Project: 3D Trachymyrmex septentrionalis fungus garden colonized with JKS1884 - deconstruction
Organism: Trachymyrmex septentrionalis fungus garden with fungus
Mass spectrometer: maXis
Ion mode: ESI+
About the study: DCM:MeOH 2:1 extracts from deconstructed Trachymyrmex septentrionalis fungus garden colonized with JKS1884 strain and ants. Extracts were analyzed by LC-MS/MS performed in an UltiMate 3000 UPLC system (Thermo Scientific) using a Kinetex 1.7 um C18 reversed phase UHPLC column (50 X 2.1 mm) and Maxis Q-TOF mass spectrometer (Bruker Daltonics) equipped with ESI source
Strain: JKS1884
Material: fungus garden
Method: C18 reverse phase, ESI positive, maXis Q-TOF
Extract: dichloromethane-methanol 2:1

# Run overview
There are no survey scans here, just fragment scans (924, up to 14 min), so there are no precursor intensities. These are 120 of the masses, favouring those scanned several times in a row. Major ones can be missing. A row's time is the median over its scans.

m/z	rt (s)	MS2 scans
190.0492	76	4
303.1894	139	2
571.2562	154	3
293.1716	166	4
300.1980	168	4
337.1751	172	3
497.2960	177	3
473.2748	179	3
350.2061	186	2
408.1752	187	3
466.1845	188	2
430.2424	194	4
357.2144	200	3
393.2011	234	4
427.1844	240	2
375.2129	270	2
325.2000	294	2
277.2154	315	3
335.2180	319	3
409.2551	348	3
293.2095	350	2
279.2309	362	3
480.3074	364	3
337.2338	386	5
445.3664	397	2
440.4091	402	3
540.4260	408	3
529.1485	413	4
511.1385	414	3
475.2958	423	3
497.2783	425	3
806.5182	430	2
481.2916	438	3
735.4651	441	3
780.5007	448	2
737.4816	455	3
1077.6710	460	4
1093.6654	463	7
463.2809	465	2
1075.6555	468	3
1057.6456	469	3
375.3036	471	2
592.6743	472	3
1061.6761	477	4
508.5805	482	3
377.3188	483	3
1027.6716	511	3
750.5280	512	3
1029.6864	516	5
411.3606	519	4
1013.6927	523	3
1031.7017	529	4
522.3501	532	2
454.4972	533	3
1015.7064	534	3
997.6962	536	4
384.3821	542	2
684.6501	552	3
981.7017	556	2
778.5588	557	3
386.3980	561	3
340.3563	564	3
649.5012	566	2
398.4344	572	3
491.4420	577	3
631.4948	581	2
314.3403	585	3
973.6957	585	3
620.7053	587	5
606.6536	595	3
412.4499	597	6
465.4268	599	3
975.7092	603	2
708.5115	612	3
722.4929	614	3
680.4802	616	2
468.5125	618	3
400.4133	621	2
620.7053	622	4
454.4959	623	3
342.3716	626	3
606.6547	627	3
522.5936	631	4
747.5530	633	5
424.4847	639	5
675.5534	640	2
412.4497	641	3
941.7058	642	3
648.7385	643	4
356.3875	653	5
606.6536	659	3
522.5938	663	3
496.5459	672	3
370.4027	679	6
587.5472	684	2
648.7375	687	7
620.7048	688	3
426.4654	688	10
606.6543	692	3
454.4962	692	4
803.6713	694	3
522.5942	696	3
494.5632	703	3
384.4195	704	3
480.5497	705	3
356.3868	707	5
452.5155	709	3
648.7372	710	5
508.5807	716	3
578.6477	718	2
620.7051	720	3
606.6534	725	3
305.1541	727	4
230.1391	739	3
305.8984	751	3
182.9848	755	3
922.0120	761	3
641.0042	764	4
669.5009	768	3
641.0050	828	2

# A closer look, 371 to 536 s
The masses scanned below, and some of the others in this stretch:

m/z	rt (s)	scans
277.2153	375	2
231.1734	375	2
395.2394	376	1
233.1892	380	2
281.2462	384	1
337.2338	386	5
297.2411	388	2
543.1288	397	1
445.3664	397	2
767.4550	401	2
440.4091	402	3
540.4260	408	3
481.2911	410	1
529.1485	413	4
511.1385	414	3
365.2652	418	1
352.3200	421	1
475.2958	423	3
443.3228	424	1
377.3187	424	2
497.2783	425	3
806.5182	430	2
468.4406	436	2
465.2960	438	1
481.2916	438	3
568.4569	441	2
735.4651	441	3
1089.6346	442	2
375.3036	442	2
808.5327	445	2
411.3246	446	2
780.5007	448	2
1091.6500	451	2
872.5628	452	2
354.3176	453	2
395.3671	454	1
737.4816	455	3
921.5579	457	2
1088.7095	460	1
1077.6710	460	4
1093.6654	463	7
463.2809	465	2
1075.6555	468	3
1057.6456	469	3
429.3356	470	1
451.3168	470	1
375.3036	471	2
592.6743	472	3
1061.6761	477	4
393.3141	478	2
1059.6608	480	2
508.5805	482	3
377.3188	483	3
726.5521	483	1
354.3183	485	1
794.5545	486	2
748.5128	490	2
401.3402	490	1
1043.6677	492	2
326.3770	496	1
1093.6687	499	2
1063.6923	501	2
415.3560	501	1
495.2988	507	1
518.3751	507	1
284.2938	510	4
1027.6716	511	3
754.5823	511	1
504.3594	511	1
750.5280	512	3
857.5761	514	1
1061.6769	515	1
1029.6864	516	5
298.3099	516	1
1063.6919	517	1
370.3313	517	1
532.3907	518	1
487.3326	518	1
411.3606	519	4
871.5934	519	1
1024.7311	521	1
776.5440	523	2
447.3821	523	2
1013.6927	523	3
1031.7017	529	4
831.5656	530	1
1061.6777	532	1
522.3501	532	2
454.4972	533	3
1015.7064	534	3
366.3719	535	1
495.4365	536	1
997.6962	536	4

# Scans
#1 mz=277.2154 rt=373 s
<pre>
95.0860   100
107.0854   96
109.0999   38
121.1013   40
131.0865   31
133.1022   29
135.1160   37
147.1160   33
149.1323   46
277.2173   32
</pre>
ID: The ion is C18H29O2+.
Peaks: 277.2173: C18H29O2+ (precursor); 149.1323: C11H17+; 147.1160: C11H15+; 135.1160: C10H15+; 121.1013: C9H13+; 109.0999: C8H13+; 107.0854: C8H11+; 95.0860: C7H11+

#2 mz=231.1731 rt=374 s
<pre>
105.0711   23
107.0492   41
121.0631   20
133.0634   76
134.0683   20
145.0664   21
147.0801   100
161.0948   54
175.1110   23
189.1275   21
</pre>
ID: Ion formula probably C16H23O+.
Peaks: 189.1275: C13H17O+; 175.1110: C12H15O+; 161.0948: C11H13O+; 147.0801: C10H11O+; 133.0634: C9H9O+; 107.0492: C7H7O+

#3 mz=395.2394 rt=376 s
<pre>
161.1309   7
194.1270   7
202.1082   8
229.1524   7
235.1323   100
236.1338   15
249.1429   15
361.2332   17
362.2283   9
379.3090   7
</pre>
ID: Ion formula probably C20H36NaO6+. A better scan would help confirm this.

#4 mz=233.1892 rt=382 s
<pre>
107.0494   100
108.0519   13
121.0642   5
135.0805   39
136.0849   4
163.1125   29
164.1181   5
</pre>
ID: The ion is C16H25O+.
Peaks: 135.0805: C9H11O+; 121.0642: C8H9O+; 107.0494: C7H7O+

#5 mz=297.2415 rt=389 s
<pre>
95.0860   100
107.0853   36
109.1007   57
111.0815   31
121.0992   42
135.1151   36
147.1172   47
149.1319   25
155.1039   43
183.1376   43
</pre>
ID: The ion is C18H33O3+.
Peaks: 183.1376: C11H19O2+; 149.1319: C11H17+; 147.1172: C11H15+; 109.1007: C8H13+; 107.0853: C8H11+; 95.0860: C7H11+

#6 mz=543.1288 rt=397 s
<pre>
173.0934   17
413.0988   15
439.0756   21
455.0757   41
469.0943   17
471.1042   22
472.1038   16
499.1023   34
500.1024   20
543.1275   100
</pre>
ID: No confident formula. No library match.

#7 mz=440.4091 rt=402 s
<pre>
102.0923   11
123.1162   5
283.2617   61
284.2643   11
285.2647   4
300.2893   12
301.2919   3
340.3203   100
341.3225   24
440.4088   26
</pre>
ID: Ion C27H54NO3+, likely [M+H]+ of C27H53NO3; structure open.
Peaks: 440.4088: C27H54NO3+ (precursor); 340.3203: C21H42NO2+; 300.2893: C18H38NO2+; 283.2617: C18H35O2+; 123.1162: C9H15+
Possible structures for C27H53NO3 [M+H]+ (probability): CCCCCCCCCCCCCCCC(=O)OCCN1C(C)(C)CC(O)CC1(C)C (in silico): 0.20; other: 0.80

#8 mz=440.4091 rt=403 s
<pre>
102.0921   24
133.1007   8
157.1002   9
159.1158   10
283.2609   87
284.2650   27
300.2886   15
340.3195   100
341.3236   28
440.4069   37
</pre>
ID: Ion C27H54NO3+, likely [M+H]+ of C27H53NO3; structure open. Likely class: Fatty Acyls.
Peaks: 440.4069: C27H54NO3+ (precursor); 340.3195: C21H42NO2+; 300.2886: C18H38NO2+; 283.2609: C18H35O2+; 159.1158: C12H15+; 157.1002: C12H13+; 133.1007: C10H13+
Possible structures for C27H53NO3 [M+H]+ (probability): CCCCCCCCCCCCCCCC(=O)OCCN1C(C)(C)CC(O)CC1(C)C (in silico): 0.21; other: 0.79

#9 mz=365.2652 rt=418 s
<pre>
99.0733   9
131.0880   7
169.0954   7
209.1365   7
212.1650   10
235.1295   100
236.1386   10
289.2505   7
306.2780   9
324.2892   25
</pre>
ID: No confident formula. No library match.

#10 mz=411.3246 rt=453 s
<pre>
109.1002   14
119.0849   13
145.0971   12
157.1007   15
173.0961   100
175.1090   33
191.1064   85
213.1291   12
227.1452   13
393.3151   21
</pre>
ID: The ion is C28H43O2+. Likely class: Steroids and steroid derivatives.
Peaks: 393.3151: C28H41O+; 191.1064: C12H15O2+; 173.0961: C12H13O+; 157.1007: C12H13+; 119.0849: C9H11+; 109.1002: C8H13+

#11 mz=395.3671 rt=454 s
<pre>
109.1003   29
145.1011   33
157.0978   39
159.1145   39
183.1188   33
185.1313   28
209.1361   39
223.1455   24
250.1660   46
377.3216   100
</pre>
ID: Small ions: 145.1011 C11H13+, 109.1003 C8H13+. No confident formula. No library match.

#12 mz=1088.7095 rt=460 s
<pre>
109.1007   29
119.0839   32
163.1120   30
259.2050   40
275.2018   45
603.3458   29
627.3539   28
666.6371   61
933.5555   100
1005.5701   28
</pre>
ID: Small ions: 163.1120 C11H15O+, 109.1007 C8H13+. No confident formula. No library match.

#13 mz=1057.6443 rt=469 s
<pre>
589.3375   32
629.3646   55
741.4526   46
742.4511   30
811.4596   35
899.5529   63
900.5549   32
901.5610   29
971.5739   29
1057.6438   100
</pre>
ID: No confident formula. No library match.

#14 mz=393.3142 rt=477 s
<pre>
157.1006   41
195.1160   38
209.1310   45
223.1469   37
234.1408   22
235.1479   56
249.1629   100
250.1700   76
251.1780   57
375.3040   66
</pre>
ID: Ion formula probably C28H41O+.
Peaks: 375.3040: C28H39+; 251.1780: C19H23+; 250.1700: C19H22+•; 249.1629: C19H21+; 235.1479: C18H19+; 223.1469: C17H19+; 209.1310: C16H17+; 195.1160: C15H15+; 157.1006: C12H13+

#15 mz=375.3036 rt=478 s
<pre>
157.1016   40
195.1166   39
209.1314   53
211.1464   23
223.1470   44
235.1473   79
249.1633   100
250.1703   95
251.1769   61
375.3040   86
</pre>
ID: Ion formula probably C28H39+. A better scan would help confirm this.
Peaks: 375.3040: C28H39+ (precursor); 250.1703: C19H22+•; 249.1633: C19H21+; 235.1473: C18H19+; 223.1470: C17H19+; 211.1464: C16H19+; 209.1314: C16H17+; 195.1166: C15H15+; 157.1016: C12H13+

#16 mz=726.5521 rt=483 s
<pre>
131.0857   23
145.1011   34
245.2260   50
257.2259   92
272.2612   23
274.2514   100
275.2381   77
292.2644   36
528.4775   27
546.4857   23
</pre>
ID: Ion C41H76NO9+, likely [M+H]+ of C41H75NO9; structure open. Likely class: Sphingolipids.
Peaks: 546.4857: C35H64NO3+; 528.4775: C35H62NO2+; 274.2514: C19H32N+; 257.2259: C19H29+; 245.2260: C18H29+; 145.1011: C11H13+; 131.0857: C10H11+

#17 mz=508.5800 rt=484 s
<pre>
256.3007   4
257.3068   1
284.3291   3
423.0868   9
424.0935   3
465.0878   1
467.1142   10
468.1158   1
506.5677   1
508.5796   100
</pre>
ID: Ion C35H74N+, likely [M]+ of C35H74N; structure open.

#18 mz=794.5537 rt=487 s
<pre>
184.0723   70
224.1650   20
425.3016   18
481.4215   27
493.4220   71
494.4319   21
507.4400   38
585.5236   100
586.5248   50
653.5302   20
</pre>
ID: No confident formula. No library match.

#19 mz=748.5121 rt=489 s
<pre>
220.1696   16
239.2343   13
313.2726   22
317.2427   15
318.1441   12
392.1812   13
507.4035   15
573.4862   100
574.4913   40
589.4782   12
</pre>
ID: Ion C39H75NO10P+, likely [M+H]+ of C39H74NO10P; structure open. Likely class: Glycerophospholipids.
Peaks: 589.4782: C37H65O5+; 573.4862: C37H65O4+; 507.4035: C31H55O5+; 392.1812: C17H31NO7P+; 318.1441: C14H25NO5P+; 313.2726: C19H37O3+; 220.1696: C14H22NO+

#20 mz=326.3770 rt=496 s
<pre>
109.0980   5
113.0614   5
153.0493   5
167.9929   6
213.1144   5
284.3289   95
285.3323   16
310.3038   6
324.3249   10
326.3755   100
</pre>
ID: The ion is C22H48N+. A better scan would help confirm this.
Peaks: 326.3755: C22H48N+ (precursor); 284.3289: C19H42N+

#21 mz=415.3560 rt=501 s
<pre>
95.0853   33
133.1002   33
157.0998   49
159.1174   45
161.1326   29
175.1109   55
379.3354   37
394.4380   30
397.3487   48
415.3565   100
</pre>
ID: Ion C28H47O2+, likely [M+H]+ of C28H46O2; structure open. Likely class: Steroids and steroid derivatives.
Peaks: 415.3565: C28H47O2+ (precursor); 379.3354: C28H43+; 175.1109: C12H15O+; 161.1326: C12H17+; 157.0998: C12H13+; 133.1002: C10H13+; 95.0853: C7H11+
Possible structures for C28H46O2 [M+H]+ (probability): CC(C)C(C)CCC(C)C1CCC2C3C(C=O)=C4CC(O)CCC4(C)C3CCC12C: 0.17; 7-Ketocampesterol, CC(C)C(C)CCC(C)C1CCC2C3C(=O)C=C4CC(O)CCC4(C)C3CCC12C: 0.12; CCC(CCCC1CCC2C3C(=O)C=C4CC(O)CCC4(C)C3CCC12C)C(C)C: 0.03; other: 0.68

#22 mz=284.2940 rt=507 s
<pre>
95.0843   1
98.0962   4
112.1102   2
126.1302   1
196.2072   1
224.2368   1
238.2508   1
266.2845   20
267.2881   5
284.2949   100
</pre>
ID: Ion C18H38NO+, likely [M+H]+ of C18H37NO; structure open.
Peaks: 284.2949: C18H38NO+ (precursor); 266.2845: C18H36N+; 238.2508: C16H32N+; 224.2368: C15H30N+; 98.0962: C6H12N+; 95.0843: C7H11+
Possible structures for C18H37NO [M+H]+ (probability): N-octadecylidenehydroxylamine, CCCCCCCCCCCCCCCCCC=NO: 0.32; N-octadecan-2-ylidenehydroxylamine, CCCCCCCCCCCCCCCCC(C)=NO: 0.13; other: 0.55

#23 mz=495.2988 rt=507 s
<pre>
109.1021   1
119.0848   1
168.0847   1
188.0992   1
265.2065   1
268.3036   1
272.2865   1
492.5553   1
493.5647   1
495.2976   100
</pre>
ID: The ion is C29H45NaO3P+. This ion alone may not settle the call.

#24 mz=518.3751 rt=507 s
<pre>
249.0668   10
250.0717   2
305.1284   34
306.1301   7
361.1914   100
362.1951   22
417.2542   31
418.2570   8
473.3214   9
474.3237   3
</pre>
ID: Ranked ion formulas (unconfirmed): C31H53NO3P+, score 0.12. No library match.

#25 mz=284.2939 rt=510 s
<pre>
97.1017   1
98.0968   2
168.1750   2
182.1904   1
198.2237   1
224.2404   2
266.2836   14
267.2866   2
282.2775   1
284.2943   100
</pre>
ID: Ion C18H38NO+, likely [M+H]+ of C18H37NO; structure open.
Peaks: 284.2943: C18H38NO+ (precursor); 266.2836: C18H36N+; 182.1904: C12H24N+; 168.1750: C11H22N+; 98.0968: C6H12N+; 97.1017: C7H13+
Possible structures for C18H37NO [M+H]+ (probability): N-octadecylidenehydroxylamine, CCCCCCCCCCCCCCCCCC=NO: 0.32; N-octadecan-2-ylidenehydroxylamine, CCCCCCCCCCCCCCCCC(C)=NO: 0.13; other: 0.55

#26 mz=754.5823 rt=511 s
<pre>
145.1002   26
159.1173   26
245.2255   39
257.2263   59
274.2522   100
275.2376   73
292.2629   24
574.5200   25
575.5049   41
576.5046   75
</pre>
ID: Ion C43H80NO9+, likely [M+H]+ of C43H79NO9; structure open.
Peaks: 575.5049: C40H65NO+•; 574.5200: C37H68NO3+; 292.2629: C19H34NO+; 274.2522: C19H32N+; 257.2263: C19H29+; 245.2255: C18H29+; 145.1002: C11H13+

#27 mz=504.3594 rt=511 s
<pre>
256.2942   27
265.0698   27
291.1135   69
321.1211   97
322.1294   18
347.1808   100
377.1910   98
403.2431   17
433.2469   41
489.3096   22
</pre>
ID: Ion formula probably C30H51NO3P+. A better scan would help confirm this. Some main peaks are unassigned, so the spectrum may be mixed.

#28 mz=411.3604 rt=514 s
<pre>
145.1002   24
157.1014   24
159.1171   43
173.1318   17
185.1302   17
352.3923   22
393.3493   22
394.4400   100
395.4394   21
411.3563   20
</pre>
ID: Ion formula probably C29H47O+. This ion alone may not settle the call.
Peaks: 411.3563: C29H47O+ (precursor); 393.3493: C29H45+; 173.1318: C13H17+; 159.1171: C12H15+; 157.1014: C12H13+; 145.1002: C11H13+

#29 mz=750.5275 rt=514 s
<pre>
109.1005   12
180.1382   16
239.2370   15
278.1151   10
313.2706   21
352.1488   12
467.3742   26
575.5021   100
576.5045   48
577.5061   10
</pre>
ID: The ion is C39H77NO10P+. Likely class: Glycerophospholipids. A better scan would help confirm this.
Peaks: 575.5021: C37H67O4+; 352.1488: C14H27NO7P+; 239.2370: C16H31O+; 180.1382: C11H18NO+; 109.1005: C8H13+

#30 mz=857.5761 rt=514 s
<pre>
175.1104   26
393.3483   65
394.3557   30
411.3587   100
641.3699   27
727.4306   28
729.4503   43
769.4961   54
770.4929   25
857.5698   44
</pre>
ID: No confident formula. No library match.

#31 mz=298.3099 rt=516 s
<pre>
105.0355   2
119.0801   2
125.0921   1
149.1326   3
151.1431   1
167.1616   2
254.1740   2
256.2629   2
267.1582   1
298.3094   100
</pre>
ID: The ion is C19H40NO+.

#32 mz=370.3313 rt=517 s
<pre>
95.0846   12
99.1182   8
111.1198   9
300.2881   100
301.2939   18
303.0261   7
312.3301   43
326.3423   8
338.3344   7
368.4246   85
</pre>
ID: Ion C22H44NO3+, likely [M+H]+ of C22H43NO3; structure open.

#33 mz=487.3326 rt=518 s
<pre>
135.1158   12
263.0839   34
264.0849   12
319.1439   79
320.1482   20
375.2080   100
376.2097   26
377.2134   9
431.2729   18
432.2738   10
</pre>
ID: Ion C30H48O3P+, likely [M+H]+ of C30H47O3P; structure open. Likely class: Benzene and substituted derivatives. A better scan would help confirm this.
Peaks: 375.2080: C22H32O3P+; 319.1439: C18H24O3P+; 135.1158: C10H15+
Possible structures for C30H47O3P [M+H]+ (probability): CCP(=O)(Oc1ccc(C(C)(C)C)cc1C(C)(C)C)Oc1ccc(C(C)(C)C)cc1C(C)(C)C (in silico): 0.07; bis(2,4-ditert-butyl-6-methylphenyl) hydrogen phosphite, Cc1cc(C(C)(C)C)cc(C(C)(C)C)c1OP(O)Oc1c(C)cc(C(C)(C)C)cc1C(C)(C)C: 0.06; bis(2,4-ditert-butylphenyl) ethyl phosphite, CCOP(Oc1ccc(C(C)(C)C)cc1C(C)(C)C)Oc1ccc(C(C)(C)C)cc1C(C)(C)C: 0.04; bis(2,6-ditert-butyl-4-methylphenyl) hydrogen phosphite, Cc1cc(C(C)(C)C)c(OP(O)Oc2c(C(C)(C)C)cc(C)cc2C(C)(C)C)c(C(C)(C)C)c1: 0.04; other: 0.79

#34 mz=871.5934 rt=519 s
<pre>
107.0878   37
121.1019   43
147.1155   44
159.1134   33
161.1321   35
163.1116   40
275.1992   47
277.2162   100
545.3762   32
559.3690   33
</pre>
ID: Small ions: 163.1116 C11H15O+, 161.1321 C12H17+, 147.1155 C11H15+. No confident formula. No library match.

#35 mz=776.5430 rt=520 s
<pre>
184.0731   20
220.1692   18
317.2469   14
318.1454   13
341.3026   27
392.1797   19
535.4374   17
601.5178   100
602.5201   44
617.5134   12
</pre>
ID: Ion formula probably C41H79NO10P+.
Peaks: 617.5134: C39H69O5+; 601.5178: C39H69O4+; 341.3026: C21H41O3+; 318.1454: C14H25NO5P+; 317.2469: C21H33O2+; 220.1692: C14H22NO+; 184.0731: C5H15NO4P+

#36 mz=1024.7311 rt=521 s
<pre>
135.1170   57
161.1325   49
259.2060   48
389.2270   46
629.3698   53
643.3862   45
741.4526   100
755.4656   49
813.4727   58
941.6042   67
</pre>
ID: Small ions: 161.1325 C12H17+, 135.1170 C10H15+. No confident formula. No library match.

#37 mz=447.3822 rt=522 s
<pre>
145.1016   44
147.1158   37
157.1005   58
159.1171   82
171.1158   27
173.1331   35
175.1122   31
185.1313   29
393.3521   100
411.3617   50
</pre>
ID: Level 3: related to the [M+H-H2O]+ ion of 5beta-Cholestane-3alpha,7alpha,12alpha,26-tetrol, CC(CO)CCCC(C)C1CCC2C3C(O)CC4CC(O)CCC4(C)C3CC(O)C12C, with +C2H4 (+28.0313 Da). That gives C29H51O3+. The link is tentative.
Peaks: 411.3617: C29H47O+; 393.3521: C29H45+; 185.1313: C14H17+; 171.1158: C13H15+; 159.1171: C12H15+; 157.1005: C12H13+; 147.1158: C11H15+; 145.1016: C11H13+

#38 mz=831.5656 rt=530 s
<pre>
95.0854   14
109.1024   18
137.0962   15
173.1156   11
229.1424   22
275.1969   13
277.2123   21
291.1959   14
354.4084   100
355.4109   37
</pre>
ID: Small ions: 137.0962 C9H13O+, 95.0854 C7H11+. No confident formula. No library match.

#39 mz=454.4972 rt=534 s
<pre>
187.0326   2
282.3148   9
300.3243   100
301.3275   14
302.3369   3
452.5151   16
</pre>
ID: Ion formula probably C30H64NO+.
Peaks: 300.3243: C19H42NO+; 282.3148: C19H40N+

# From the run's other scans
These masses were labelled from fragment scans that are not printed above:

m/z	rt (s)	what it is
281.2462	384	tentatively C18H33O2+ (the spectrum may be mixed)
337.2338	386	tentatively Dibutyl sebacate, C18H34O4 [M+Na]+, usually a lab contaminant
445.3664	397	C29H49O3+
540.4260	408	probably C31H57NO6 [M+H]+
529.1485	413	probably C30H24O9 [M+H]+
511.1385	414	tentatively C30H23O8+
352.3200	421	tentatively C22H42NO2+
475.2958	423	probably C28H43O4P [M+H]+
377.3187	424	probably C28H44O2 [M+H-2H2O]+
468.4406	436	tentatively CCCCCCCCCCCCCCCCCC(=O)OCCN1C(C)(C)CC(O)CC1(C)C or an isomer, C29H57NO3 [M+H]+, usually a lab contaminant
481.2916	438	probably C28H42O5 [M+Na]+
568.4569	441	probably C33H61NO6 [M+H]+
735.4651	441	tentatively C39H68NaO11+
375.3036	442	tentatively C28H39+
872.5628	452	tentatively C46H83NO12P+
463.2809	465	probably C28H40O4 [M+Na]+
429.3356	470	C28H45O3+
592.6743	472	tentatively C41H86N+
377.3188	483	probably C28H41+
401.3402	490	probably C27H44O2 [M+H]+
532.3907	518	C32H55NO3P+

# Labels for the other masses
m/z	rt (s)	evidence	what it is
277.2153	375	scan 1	C18H29O2+
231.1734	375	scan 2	tentatively C16H23O+
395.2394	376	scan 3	tentatively C20H36NaO6+
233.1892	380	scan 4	C16H25O+
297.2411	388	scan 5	C18H33O3+
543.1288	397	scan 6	unknown
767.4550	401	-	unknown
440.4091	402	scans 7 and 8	probably C27H53NO3 [M+H]+
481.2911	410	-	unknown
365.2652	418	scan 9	unknown
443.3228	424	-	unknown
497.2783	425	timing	probably [M+Na]+ of the molecule that gives 475.2958 (C28H43O4P)
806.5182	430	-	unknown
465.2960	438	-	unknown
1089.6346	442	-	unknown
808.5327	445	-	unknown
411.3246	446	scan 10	C28H43O2+
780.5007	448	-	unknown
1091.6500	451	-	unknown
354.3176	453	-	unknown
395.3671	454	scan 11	unknown
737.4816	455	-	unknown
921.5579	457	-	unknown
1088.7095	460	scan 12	unknown
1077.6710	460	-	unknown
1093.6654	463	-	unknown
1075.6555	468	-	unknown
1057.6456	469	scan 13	unknown
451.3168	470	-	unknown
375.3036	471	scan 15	tentatively C28H39+
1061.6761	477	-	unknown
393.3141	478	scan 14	tentatively C28H41O+
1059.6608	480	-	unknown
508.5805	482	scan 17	probably C35H74N [M]+
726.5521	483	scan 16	probably C41H75NO9 [M+H]+
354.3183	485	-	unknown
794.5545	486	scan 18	unknown
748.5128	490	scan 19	probably C39H74NO10P [M+H]+
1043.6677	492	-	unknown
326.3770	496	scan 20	probably C22H48N+
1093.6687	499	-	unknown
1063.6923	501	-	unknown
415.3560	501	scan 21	probably C28H46O2 [M+H]+
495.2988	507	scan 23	probably C29H45NaO3P+
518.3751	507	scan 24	unknown
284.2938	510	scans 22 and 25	probably C18H37NO [M+H]+
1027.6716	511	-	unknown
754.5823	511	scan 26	probably C43H79NO9 [M+H]+
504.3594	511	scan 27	tentatively C30H51NO3P+ (the spectrum may be mixed)
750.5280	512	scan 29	probably C39H77NO10P+
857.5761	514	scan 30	unknown
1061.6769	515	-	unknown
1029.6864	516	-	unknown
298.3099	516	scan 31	probably C19H40NO+
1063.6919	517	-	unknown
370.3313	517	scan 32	probably C22H43NO3 [M+H]+
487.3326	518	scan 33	probably C30H47O3P [M+H]+
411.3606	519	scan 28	tentatively C29H47O+
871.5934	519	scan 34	unknown
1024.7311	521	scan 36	unknown
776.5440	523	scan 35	tentatively C41H79NO10P+
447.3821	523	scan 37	C29H51O3+
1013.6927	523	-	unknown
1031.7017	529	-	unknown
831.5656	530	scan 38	unknown
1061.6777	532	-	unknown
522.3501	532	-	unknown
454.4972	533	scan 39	tentatively C30H64NO+
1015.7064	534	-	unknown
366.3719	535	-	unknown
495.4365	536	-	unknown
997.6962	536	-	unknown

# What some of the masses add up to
- At 423 s, 2 masses probably come from one molecule, C28H43O4P: 475.2958 [M+H]+ and 497.2783 [M+Na]+.